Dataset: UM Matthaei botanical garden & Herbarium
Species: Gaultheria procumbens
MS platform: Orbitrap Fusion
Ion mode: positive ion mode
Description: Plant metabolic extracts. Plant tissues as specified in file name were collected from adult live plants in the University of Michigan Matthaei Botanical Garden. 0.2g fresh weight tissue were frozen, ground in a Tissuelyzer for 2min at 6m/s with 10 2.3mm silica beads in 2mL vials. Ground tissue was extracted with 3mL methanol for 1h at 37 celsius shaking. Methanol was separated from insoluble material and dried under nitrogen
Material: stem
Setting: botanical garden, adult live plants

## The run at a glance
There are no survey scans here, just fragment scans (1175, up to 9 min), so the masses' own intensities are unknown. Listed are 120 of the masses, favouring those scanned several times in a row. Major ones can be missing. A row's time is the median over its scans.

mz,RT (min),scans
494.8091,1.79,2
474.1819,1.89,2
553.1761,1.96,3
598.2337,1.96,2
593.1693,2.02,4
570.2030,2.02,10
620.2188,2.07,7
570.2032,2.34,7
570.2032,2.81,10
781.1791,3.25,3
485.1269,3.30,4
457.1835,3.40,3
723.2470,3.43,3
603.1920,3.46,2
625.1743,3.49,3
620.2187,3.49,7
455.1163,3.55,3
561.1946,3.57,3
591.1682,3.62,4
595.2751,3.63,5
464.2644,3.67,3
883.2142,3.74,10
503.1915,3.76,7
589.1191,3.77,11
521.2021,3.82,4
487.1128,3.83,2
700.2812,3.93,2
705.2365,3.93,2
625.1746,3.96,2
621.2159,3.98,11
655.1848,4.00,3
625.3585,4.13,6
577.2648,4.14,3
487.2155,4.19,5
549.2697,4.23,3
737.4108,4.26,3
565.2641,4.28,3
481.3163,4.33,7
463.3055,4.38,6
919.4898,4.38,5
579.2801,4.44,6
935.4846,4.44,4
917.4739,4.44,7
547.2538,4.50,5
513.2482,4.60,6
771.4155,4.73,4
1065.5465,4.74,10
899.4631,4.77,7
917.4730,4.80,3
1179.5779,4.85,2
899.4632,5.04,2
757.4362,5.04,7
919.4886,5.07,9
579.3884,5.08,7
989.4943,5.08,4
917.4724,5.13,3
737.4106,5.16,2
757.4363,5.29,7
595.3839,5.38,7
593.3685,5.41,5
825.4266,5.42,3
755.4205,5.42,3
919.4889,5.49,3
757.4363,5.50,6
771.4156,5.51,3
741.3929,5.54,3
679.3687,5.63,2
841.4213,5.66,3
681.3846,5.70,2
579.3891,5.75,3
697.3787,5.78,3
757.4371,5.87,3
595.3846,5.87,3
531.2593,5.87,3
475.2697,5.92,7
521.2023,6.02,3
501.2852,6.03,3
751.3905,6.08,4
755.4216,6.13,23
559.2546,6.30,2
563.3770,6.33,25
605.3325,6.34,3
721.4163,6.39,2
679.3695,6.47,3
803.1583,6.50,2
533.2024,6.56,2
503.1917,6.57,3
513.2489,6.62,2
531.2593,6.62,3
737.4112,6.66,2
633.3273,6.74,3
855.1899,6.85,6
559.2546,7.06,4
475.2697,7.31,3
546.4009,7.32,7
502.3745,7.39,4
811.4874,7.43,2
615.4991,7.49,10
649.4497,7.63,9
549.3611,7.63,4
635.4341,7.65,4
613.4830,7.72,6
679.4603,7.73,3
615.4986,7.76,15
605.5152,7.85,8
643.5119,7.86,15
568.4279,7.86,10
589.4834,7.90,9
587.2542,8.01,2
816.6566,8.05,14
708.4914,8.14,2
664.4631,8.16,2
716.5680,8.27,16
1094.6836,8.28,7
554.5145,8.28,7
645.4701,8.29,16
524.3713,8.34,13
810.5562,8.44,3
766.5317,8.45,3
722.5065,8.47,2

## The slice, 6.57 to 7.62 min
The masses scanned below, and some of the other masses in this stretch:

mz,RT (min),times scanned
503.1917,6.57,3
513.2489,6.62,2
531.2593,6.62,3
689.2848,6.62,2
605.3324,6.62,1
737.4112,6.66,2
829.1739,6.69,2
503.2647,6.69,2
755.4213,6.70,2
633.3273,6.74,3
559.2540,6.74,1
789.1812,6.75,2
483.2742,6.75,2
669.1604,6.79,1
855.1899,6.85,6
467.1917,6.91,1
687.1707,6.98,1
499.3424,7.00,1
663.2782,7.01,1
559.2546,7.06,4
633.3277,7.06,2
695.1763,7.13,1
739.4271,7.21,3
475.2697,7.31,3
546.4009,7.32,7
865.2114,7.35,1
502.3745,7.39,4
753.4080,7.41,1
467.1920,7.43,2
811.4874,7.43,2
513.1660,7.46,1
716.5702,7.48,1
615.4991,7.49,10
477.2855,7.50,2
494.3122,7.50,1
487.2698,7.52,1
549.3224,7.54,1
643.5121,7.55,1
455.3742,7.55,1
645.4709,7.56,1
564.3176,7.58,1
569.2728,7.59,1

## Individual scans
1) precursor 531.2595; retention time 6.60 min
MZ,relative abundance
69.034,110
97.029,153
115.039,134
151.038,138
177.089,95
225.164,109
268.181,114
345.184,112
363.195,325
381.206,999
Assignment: The ion is C29H39O9+. Likely class: Steroids and steroid derivatives.
Peak formulas, by exact mass:
69.034 C4H5O+
97.029 C5H5O2+
115.039 C5H7O3+
151.038 C8H7O3+
225.164 C17H21+
268.181 C19H24O+•
363.195 C24H27O3+ (loss of C5H12O6)
381.206 C24H29O4+ (loss of C5H10O5)

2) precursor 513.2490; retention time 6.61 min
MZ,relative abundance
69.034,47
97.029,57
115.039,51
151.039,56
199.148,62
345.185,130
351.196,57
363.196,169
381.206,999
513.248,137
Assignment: The ion is C29H37O8+. Likely class: Steroids and steroid derivatives.
Peak formulas, by exact mass:
69.034 C4H5O+
97.029 C5H5O2+
115.039 C5H7O3+
151.039 C8H7O3+
199.148 C15H19+
345.185 C24H25O2+ (loss of C5H12O6)
351.196 C23H27O3+ (loss of C6H10O5)
363.196 C24H27O3+ (loss of C5H10O5)
381.206 C24H29O4+ (loss of C5H8O4)
513.248 precursor

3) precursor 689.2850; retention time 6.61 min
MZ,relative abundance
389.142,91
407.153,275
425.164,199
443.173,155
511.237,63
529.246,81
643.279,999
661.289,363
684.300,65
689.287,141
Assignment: Neutral losses: CO to 661.289, CH2O2 to 643.279. Ranked ion formulas (unconfirmed): C41H41N2O8+ 0.30; C32H49O14S+ 0.10.

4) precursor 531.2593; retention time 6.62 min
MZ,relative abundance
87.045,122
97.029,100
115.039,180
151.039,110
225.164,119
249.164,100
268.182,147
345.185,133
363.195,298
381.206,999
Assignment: The ion is C29H39O9+. Likely class: Steroids and steroid derivatives.
Peak formulas, by exact mass:
87.045 C4H7O2+
97.029 C5H5O2+
115.039 C5H7O3+
151.039 C8H7O3+
225.164 C17H21+
249.164 C19H21+
268.182 C19H24O+•
363.195 C24H27O3+ (loss of C5H12O6)
381.206 C24H29O4+ (loss of C5H10O5)

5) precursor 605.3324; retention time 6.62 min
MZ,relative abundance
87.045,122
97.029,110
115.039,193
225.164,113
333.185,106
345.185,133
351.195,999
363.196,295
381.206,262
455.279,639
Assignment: Best ion formula, uncertain: C33H49O10+.
Peak formulas, by exact mass:
87.045 C4H7O2+
97.029 C5H5O2+
115.039 C5H7O3+
225.164 C17H21+
351.195 C23H27O3+
381.206 C24H29O4+
455.279 C28H39O5+ (loss of C5H10O5)

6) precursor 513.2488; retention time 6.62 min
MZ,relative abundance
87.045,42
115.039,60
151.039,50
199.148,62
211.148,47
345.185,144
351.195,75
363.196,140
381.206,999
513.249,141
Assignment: The ion is C29H37O8+. Likely class: Steroids and steroid derivatives.
Peak formulas, by exact mass:
87.045 C4H7O2+
115.039 C5H7O3+
151.039 C8H7O3+
199.148 C15H19+
211.148 C16H19+
345.185 C24H25O2+ (loss of C5H12O6)
351.195 C23H27O3+ (loss of C6H10O5)
363.196 C24H27O3+ (loss of C5H10O5)
381.206 C24H29O4+ (loss of C5H8O4)
513.249 precursor

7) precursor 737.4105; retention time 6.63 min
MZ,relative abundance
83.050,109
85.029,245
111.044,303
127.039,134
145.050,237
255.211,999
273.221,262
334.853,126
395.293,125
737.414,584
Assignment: The ion is C39H61O13+.
Peak formulas, by exact mass:
83.050 C5H7O+
85.029 C4H5O2+
111.044 C6H7O2+
127.039 C6H7O3+
145.050 C6H9O4+
255.211 C19H27+
273.221 C19H29O+
395.293 C27H39O2+
737.414 precursor

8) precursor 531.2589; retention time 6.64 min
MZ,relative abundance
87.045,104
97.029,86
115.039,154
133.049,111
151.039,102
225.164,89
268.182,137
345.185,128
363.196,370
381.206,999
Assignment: The ion is C29H39O9+. Likely class: Steroids and steroid derivatives.
Peak formulas, by exact mass:
87.045 C4H7O2+
97.029 C5H5O2+
115.039 C5H7O3+
133.049 C5H9O4+
151.039 C8H7O3+
225.164 C17H21+
268.182 C19H24O+•
363.196 C24H27O3+ (loss of C5H12O6)
381.206 C24H29O4+ (loss of C5H10O5)

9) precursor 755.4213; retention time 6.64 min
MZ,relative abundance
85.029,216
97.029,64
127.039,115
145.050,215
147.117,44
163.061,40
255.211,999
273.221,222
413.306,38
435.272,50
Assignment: The ion is C39H63O14+. Likely class: Steroids and steroid derivatives.
Peak formulas, by exact mass:
85.029 C4H5O2+
97.029 C5H5O2+
127.039 C6H7O3+
145.050 C6H9O4+
147.117 C11H15+
255.211 C19H27+
273.221 C19H29O+

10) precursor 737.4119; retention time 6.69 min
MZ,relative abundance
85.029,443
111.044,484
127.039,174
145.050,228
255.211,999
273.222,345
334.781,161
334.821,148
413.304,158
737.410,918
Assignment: The ion is C39H61O13+. Likely class: Steroids and steroid derivatives.
Peak formulas, by exact mass:
85.029 C4H5O2+
111.044 C6H7O2+
127.039 C6H7O3+
145.050 C6H9O4+
255.211 C19H27+
273.222 C19H29O+
413.304 C27H41O3+
737.410 precursor

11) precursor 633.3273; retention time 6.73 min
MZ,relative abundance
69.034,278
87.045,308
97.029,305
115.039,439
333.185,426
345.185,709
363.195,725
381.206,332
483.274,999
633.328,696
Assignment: The ion is C34H49O11+. Likely class: Steroids and steroid derivatives.
Peak formulas, by exact mass:
69.034 C4H5O+
87.045 C4H7O2+
97.029 C5H5O2+
115.039 C5H7O3+
333.185 C23H25O2+
345.185 C24H25O2+
363.195 C24H27O3+
381.206 C24H29O4+
483.274 C29H39O6+ (loss of C5H10O5)
633.328 precursor

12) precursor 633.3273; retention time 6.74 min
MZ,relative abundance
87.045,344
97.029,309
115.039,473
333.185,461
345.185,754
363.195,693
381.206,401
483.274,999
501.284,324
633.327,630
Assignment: The ion is C34H49O11+. Likely class: Steroids and steroid derivatives.
Peak formulas, by exact mass:
87.045 C4H7O2+
97.029 C5H5O2+
115.039 C5H7O3+
333.185 C23H25O2+
345.185 C24H25O2+
363.195 C24H27O3+
381.206 C24H29O4+
483.274 C29H39O6+ (loss of C5H10O5)
501.284 C29H41O7+ (loss of C5H8O4)
633.327 precursor

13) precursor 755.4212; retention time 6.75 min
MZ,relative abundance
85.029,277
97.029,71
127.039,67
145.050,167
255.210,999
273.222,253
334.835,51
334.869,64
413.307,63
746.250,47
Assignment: The ion is C39H63O14+. Likely class: Steroids and steroid derivatives.
Peak formulas, by exact mass:
85.029 C4H5O2+
97.029 C5H5O2+
127.039 C6H7O3+
145.050 C6H9O4+
255.210 C19H27+
273.222 C19H29O+
413.307 C27H41O3+

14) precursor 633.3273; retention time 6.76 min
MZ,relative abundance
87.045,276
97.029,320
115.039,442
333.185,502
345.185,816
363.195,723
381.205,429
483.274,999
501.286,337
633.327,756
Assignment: The ion is C34H49O11+. Likely class: Steroids and steroid derivatives.
Peak formulas, by exact mass:
87.045 C4H7O2+
97.029 C5H5O2+
115.039 C5H7O3+
333.185 C23H25O2+
345.185 C24H25O2+
363.195 C24H27O3+
381.205 C24H29O4+
483.274 C29H39O6+ (loss of C5H10O5)
501.286 C29H41O7+ (loss of C5H8O4)
633.327 precursor

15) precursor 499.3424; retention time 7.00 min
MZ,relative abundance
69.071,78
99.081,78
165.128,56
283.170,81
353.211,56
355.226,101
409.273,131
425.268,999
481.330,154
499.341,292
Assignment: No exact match. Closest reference: Ecdysterone, CC(C)(O)CCC(O)C(C)(O)C1CCC2(O)C3=CC(=O)C4CC(O)C(O)CC4(C)C3CCC12C ([M+H-2H2O]+ 445.2949), shifted by +54.0470 (+C4H6). Ion formula C31H47O5+. The formula is firmer than the structure.
Peak formulas, by exact mass:
69.071 C5H9+
99.081 C6H11O+
165.128 C11H17O+
283.170 C19H23O2+
353.211 C23H29O3+ (loss of C8H18O2)
355.226 C23H31O3+ (loss of C8H16O2)
409.273 C27H37O3+ (loss of C4H10O2)
425.268 C27H37O4+ (loss of C4H10O)
481.330 C31H45O4+ (loss of H2O)
499.341 precursor

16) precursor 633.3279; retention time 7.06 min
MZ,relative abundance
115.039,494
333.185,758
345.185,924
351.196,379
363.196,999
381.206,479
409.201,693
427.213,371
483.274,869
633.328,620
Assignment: The ion is C34H49O11+. Likely class: Steroids and steroid derivatives.
Peak formulas, by exact mass:
115.039 C5H7O3+
333.185 C23H25O2+
345.185 C24H25O2+
351.196 C23H27O3+
363.196 C24H27O3+
381.206 C24H29O4+
409.201 C25H29O5+
427.213 C25H31O6+
483.274 C29H39O6+ (loss of C5H10O5)
633.328 precursor

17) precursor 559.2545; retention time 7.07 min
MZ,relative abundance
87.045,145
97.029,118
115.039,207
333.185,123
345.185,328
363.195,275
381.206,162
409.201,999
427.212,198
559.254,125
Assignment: Best ion formula, uncertain: C30H39O10+.
Peak formulas, by exact mass:
87.045 C4H7O2+
97.029 C5H5O2+
115.039 C5H7O3+
333.185 C23H25O2+
345.185 C24H25O2+
363.195 C24H27O3+ (loss of C6H12O7)
381.206 C24H29O4+ (loss of C6H10O6)
409.201 C25H29O5+ (loss of C5H10O5)
427.212 C25H31O6+ (loss of C5H8O4)
559.254 precursor

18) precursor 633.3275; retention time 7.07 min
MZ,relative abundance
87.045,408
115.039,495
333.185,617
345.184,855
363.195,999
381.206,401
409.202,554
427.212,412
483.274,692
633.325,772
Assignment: The ion is C34H49O11+. Likely class: Steroids and steroid derivatives.
Peak formulas, by exact mass:
87.045 C4H7O2+
115.039 C5H7O3+
333.185 C23H25O2+
345.184 C24H25O2+
363.195 C24H27O3+
381.206 C24H29O4+
409.202 C25H29O5+
427.212 C25H31O6+
483.274 C29H39O6+ (loss of C5H10O5)
633.325 precursor

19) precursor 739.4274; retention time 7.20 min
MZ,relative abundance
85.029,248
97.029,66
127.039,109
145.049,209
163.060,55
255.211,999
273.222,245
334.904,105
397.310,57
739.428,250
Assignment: The ion is C39H63O13+. Likely class: Steroids and steroid derivatives.
Peak formulas, by exact mass:
85.029 C4H5O2+
97.029 C5H5O2+
127.039 C6H7O3+
145.049 C6H9O4+
163.060 C6H11O5+
255.211 C19H27+
273.222 C19H29O+
397.310 C27H41O2+
739.428 precursor

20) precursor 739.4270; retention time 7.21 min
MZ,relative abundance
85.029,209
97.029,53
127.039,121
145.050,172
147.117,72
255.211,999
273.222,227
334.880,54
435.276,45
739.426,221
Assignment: The ion is C39H63O13+.
Peak formulas, by exact mass:
85.029 C4H5O2+
97.029 C5H5O2+
127.039 C6H7O3+
145.050 C6H9O4+
147.117 C11H15+
255.211 C19H27+
273.222 C19H29O+
435.276 C25H39O6+
739.426 precursor

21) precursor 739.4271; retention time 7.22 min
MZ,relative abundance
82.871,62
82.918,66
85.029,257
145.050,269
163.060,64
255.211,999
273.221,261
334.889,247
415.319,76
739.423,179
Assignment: The ion is C39H63O13+. Likely class: Steroids and steroid derivatives.
Peak formulas, by exact mass:
85.029 C4H5O2+
145.050 C6H9O4+
163.060 C6H11O5+
255.211 C19H27+
273.221 C19H29O+
415.319 C27H43O3+
739.423 precursor

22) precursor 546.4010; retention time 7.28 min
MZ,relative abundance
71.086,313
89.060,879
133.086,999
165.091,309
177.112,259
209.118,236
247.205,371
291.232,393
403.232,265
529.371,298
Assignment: [M+NH4]+ of C29H52O8; a weak lead is CCCCCCCCCc1ccc(OCCOCCOCCOCCOCCOCCOCCO)cc1 or something close to it. Likely class: Benzene and substituted derivatives.
Peak formulas, by exact mass:
71.086 C5H11+
165.091 C10H13O2+
209.118 C12H17O3+
247.205 C17H27O+
291.232 C19H31O2+
403.232 C20H35O8+ (loss of C9H21N)
529.371 C29H53O8+ (loss of NH3)
Ranked candidates for C29H52O8 [M+NH4]+:
CCCCCCCCCc1ccc(OCCOCCOCCOCCOCCOCCOCCO)cc1 (0.22)
CCCCCCC(C)(C)c1ccc(OCCOCCOCCOCCOCCOCCOCCO)cc1 (0.18)
none of these (0.60)

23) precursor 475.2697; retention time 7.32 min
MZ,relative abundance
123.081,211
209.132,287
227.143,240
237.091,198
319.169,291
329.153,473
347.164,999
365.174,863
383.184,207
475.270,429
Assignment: Best ion formula, uncertain: C27H39O7+. Some main peaks are unassigned, so the spectrum may be mixed.

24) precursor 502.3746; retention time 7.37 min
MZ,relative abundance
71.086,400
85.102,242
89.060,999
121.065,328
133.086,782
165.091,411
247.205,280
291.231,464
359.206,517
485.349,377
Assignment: Ion C27H52NO7+, likely [M+NH4]+ of C27H48O7; structure open. Likely class: Benzene and substituted derivatives.
Peak formulas, by exact mass:
71.086 C5H11+
85.102 C6H13+
121.065 C8H9O+
165.091 C10H13O2+
247.205 C17H27O+
359.206 C18H31O7+ (loss of C9H21N)
485.349 C27H49O7+ (loss of NH3)
Ranked candidates for C27H48O7 [M+NH4]+:
CCCCCCC(C)(C)c1ccc(OCCOCCOCCOCCOCCOCCO)cc1 (0.21)
CCCCCCCCCc1ccc(OCCOCCOCCOCCOCCOCCO)cc1 (0.14)
none of these (0.65)

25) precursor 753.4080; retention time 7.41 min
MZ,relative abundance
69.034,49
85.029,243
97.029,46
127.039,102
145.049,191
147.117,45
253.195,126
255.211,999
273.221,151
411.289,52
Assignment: Best ion formula, uncertain: C39H61O14+. Likely class: Steroids and steroid derivatives.
Peak formulas, by exact mass:
69.034 C4H5O+
85.029 C4H5O2+
97.029 C5H5O2+
127.039 C6H7O3+
145.049 C6H9O4+
147.117 C11H15+
253.195 C19H25+
255.211 C19H27+
273.221 C19H29O+
411.289 C27H39O3+

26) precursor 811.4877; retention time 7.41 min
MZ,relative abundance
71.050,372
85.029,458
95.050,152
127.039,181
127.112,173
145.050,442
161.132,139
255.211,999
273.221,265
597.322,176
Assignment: Small ions: 161.132 C12H17+, 127.112 C8H15O+, 95.050 C6H7O+, 85.029 C4H5O2+, 71.050 C4H7O+.

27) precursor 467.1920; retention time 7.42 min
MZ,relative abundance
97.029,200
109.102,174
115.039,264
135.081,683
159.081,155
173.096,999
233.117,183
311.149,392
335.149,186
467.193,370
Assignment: Best ion formula, uncertain: C23H31O10+. A better scan would help confirm this.
Peak formulas, by exact mass:
97.029 C5H5O2+
109.102 C8H13+
115.039 C5H7O3+
135.081 C9H11O+
159.081 C11H11O+
173.096 C12H13O+
233.117 C14H17O3+
311.149 C16H23O6+ (loss of C7H8O4)
335.149 C18H23O6+ (loss of C5H8O4)
467.193 precursor

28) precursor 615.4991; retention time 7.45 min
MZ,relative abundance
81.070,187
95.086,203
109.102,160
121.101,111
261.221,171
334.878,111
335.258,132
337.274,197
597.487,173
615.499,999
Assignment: Ion C39H67O5+, likely [M+H]+ of C39H66O5; structure open. Likely class: Glycerolipids.
Peak formulas, by exact mass:
81.070 C6H9+
95.086 C7H11+
109.102 C8H13+
121.101 C9H13+
261.221 C18H29O+
335.258 C21H35O3+
337.274 C21H37O3+
597.487 C39H65O4+ (loss of H2O)
615.499 precursor

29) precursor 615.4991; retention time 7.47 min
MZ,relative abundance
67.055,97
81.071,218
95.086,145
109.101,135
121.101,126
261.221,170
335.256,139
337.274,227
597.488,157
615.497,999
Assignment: Ion C39H67O5+, likely [M+H]+ of C39H66O5; structure open. Likely class: Glycerolipids.
Peak formulas, by exact mass:
67.055 C5H7+
81.071 C6H9+
95.086 C7H11+
109.101 C8H13+
121.101 C9H13+
261.221 C18H29O+
335.256 C21H35O3+
337.274 C21H37O3+
597.488 C39H65O4+ (loss of H2O)
615.497 precursor

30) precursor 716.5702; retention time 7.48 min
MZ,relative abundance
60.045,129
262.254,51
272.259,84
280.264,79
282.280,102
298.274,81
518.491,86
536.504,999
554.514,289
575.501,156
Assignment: The ion is C40H78NO9+. Likely class: Sphingolipids.
Peak formulas, by exact mass:
60.045 C2H6NO+
262.254 C18H32N+
272.259 C16H34NO2+
280.264 C18H34NO+
282.280 C18H36NO+
298.274 C18H36NO2+
518.491 C34H64NO2+ (loss of C6H14O7)
536.504 C34H66NO3+ (loss of C6H12O6)
554.514 C34H68NO4+ (loss of C6H10O5)
575.501 C37H67O4+

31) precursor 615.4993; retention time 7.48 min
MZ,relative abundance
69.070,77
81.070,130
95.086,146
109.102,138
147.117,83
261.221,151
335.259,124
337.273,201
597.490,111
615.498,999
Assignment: Ion C39H67O5+, likely [M+H]+ of C39H66O5; structure open. Likely class: Glycerolipids.
Peak formulas, by exact mass:
69.070 C5H9+
81.070 C6H9+
95.086 C7H11+
109.102 C8H13+
147.117 C11H15+
261.221 C18H29O+
335.259 C21H35O3+
337.273 C21H37O3+
597.490 C39H65O4+ (loss of H2O)
615.498 precursor

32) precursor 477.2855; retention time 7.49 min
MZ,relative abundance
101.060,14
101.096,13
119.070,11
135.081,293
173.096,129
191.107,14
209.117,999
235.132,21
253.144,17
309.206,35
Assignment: Likely CCCCOCCOCC(O)COc1ccc(C(C)(C)c2ccc(OCC(O)CO)cc2)cc1 (C27H40O7, [M+H]+).
Peak formulas, by exact mass:
135.081 C9H11O+
173.096 C12H13O+
209.117 C12H17O3+
Ranked candidates for C27H40O7 [M+H]+:
CCCCOCCOCC(O)COc1ccc(C(C)(C)c2ccc(OCC(O)CO)cc2)cc1 (0.73)
none of these (0.27)

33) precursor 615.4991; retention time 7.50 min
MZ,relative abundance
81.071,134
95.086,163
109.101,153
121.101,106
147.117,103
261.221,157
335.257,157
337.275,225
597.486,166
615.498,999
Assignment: Ion C39H67O5+, likely [M+H]+ of C39H66O5; structure open. Likely class: Glycerolipids.
Peak formulas, by exact mass:
81.071 C6H9+
95.086 C7H11+
109.101 C8H13+
121.101 C9H13+
147.117 C11H15+
261.221 C18H29O+
335.257 C21H35O3+
337.275 C21H37O3+
597.486 C39H65O4+ (loss of H2O)
615.498 precursor

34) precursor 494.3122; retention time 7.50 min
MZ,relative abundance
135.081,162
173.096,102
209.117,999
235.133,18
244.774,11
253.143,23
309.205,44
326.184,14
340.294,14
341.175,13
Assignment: Elutes with scan 32, and the two masses fit one molecule, C27H40O7, as [M+H]+ there and [M+NH4]+ here. Likely CCCCOCCOCC(O)COc1ccc(C(C)(C)c2ccc(OCC(O)CO)cc2)cc1 (C27H40O7, [M+NH4]+). Likely class: Benzene and substituted derivatives.
Peak formulas, by exact mass:
135.081 C9H11O+
173.096 C12H13O+
209.117 C12H17O3+
309.205 C18H29O4+ (loss of C9H15NO3)
Ranked candidates for C27H40O7 [M+NH4]+:
CCCCOCCOCC(O)COc1ccc(C(C)(C)c2ccc(OCC(O)CO)cc2)cc1 (0.78)
none of these (0.22)

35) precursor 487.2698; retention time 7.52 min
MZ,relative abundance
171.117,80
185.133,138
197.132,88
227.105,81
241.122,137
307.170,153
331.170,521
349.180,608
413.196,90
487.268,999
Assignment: Small ions: 171.117 C13H15+. Ranked ion formulas (unconfirmed): C29H35N4O3+ 0.14.

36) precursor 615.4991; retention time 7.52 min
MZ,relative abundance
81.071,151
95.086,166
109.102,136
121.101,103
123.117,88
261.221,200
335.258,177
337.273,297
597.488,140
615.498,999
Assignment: The ion is C39H67O5+. Likely class: Glycerolipids.
Peak formulas, by exact mass:
81.071 C6H9+
95.086 C7H11+
109.102 C8H13+
121.101 C9H13+
123.117 C9H15+
261.221 C18H29O+
335.258 C21H35O3+
337.273 C21H37O3+
597.488 C39H65O4+ (loss of H2O)
615.498 precursor

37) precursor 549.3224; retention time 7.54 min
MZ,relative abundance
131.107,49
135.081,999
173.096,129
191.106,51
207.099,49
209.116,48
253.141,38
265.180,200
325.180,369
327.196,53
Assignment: Best ion formula, uncertain: C34H45O6+.
Peak formulas, by exact mass:
131.107 C7H15O2+
135.081 C9H11O+
173.096 C12H13O+
191.106 C12H15O2+
209.116 C12H17O3+
265.180 C16H25O3+
325.180 C21H25O3+
327.196 C21H27O3+

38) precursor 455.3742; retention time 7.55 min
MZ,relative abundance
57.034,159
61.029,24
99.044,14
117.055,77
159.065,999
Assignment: Best ion formula, uncertain: C27H51O5+. This ion alone may not settle the call.
Peak formulas, by exact mass:
57.034 C3H5O+
117.055 C5H9O3+
159.065 C7H11O4+

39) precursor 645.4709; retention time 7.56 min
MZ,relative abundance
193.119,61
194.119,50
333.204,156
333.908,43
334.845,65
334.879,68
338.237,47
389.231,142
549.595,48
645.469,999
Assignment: Best ion formula, uncertain: C37H66NaO7+.

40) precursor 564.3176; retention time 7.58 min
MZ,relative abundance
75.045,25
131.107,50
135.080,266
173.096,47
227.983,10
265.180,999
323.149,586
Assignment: Ranked ion formulas (unconfirmed): C30H46NO9+ 0.81. Under C30H46NO9+: fragment formulas: 323.149 C17H23O6+, 265.180 C16H25O3+, 173.096 C12H13O+, 135.080 C9H11O+, 131.107 C7H15O2+.

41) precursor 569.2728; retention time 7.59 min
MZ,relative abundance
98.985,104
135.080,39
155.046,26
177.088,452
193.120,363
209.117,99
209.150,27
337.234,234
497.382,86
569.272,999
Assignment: Ranked ion formulas (unconfirmed): C30H42NaO9+ 0.50. If right, neutral C30H42O9, [M+Na]+. Under C30H42NaO9+: peaks explained: 337.234 C18H34NaO4+, 209.150 C11H22NaO2+, 209.117 C12H17O3+, 193.120 C10H18NaO2+, 177.088 C9H14NaO2+, 155.046 C9H8NaO+, 135.080 C9H11O+.

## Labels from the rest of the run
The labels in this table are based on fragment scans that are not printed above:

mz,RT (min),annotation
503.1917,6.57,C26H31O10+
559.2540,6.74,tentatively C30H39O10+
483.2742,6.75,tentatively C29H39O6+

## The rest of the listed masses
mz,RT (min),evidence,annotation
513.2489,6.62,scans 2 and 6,C29H37O8+
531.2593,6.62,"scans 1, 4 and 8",C29H39O9+
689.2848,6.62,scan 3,unlabelled
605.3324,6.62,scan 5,tentatively C33H49O10+
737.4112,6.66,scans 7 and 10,C39H61O13+
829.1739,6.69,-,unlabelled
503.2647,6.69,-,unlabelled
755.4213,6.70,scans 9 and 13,C39H63O14+
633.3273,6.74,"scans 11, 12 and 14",C34H49O11+
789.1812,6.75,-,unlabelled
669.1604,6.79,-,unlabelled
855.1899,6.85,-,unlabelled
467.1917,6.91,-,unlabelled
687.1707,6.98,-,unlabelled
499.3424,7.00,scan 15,C31H47O5+
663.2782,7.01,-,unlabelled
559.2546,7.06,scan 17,tentatively C30H39O10+
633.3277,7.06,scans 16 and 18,C34H49O11+
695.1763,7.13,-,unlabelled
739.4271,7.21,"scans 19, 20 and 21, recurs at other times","C39H63O13+ (perhaps background, or a peak's tail)"
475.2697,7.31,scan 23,tentatively C27H39O7+ (the spectrum may be mixed)
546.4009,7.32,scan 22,"tentatively CCCCCCCCCc1ccc(OCCOCCOCCOCCOCCOCCOCCO)cc1 or an isomer, C29H52O8 [M+NH4]+, usually a lab contaminant"
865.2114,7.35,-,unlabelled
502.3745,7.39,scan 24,probably C27H48O7 [M+NH4]+
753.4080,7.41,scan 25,tentatively C39H61O14+
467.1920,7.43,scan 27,tentatively C23H31O10+
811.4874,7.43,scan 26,unlabelled
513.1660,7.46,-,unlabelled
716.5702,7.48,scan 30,C40H78NO9+
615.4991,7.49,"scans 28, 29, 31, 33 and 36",probably C39H66O5 [M+H]+
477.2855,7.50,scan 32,"likely CCCCOCCOCC(O)COc1ccc(C(C)(C)c2ccc(OCC(O)CO)cc2)cc1, C27H40O7 [M+H]+, usually a lab contaminant"
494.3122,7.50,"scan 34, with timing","probably [M+NH4]+ of the molecule that gives 477.2855 (C27H40O7), usually a lab contaminant"
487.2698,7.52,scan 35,unlabelled
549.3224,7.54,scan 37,tentatively C34H45O6+
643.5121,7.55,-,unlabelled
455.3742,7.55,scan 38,tentatively C27H51O5+
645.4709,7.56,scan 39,tentatively C37H66NaO7+
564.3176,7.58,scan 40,unlabelled
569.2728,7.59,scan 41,unlabelled

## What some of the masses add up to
- At 7.50 min, 2 masses probably come from one molecule, likely CCCCOCCOCC(O)COc1ccc(C(C)(C)c2ccc(OCC(O)CO)cc2)cc1 (C27H40O7), usually a lab contaminant: 477.2855 [M+H]+ and 494.3122 [M+NH4]+.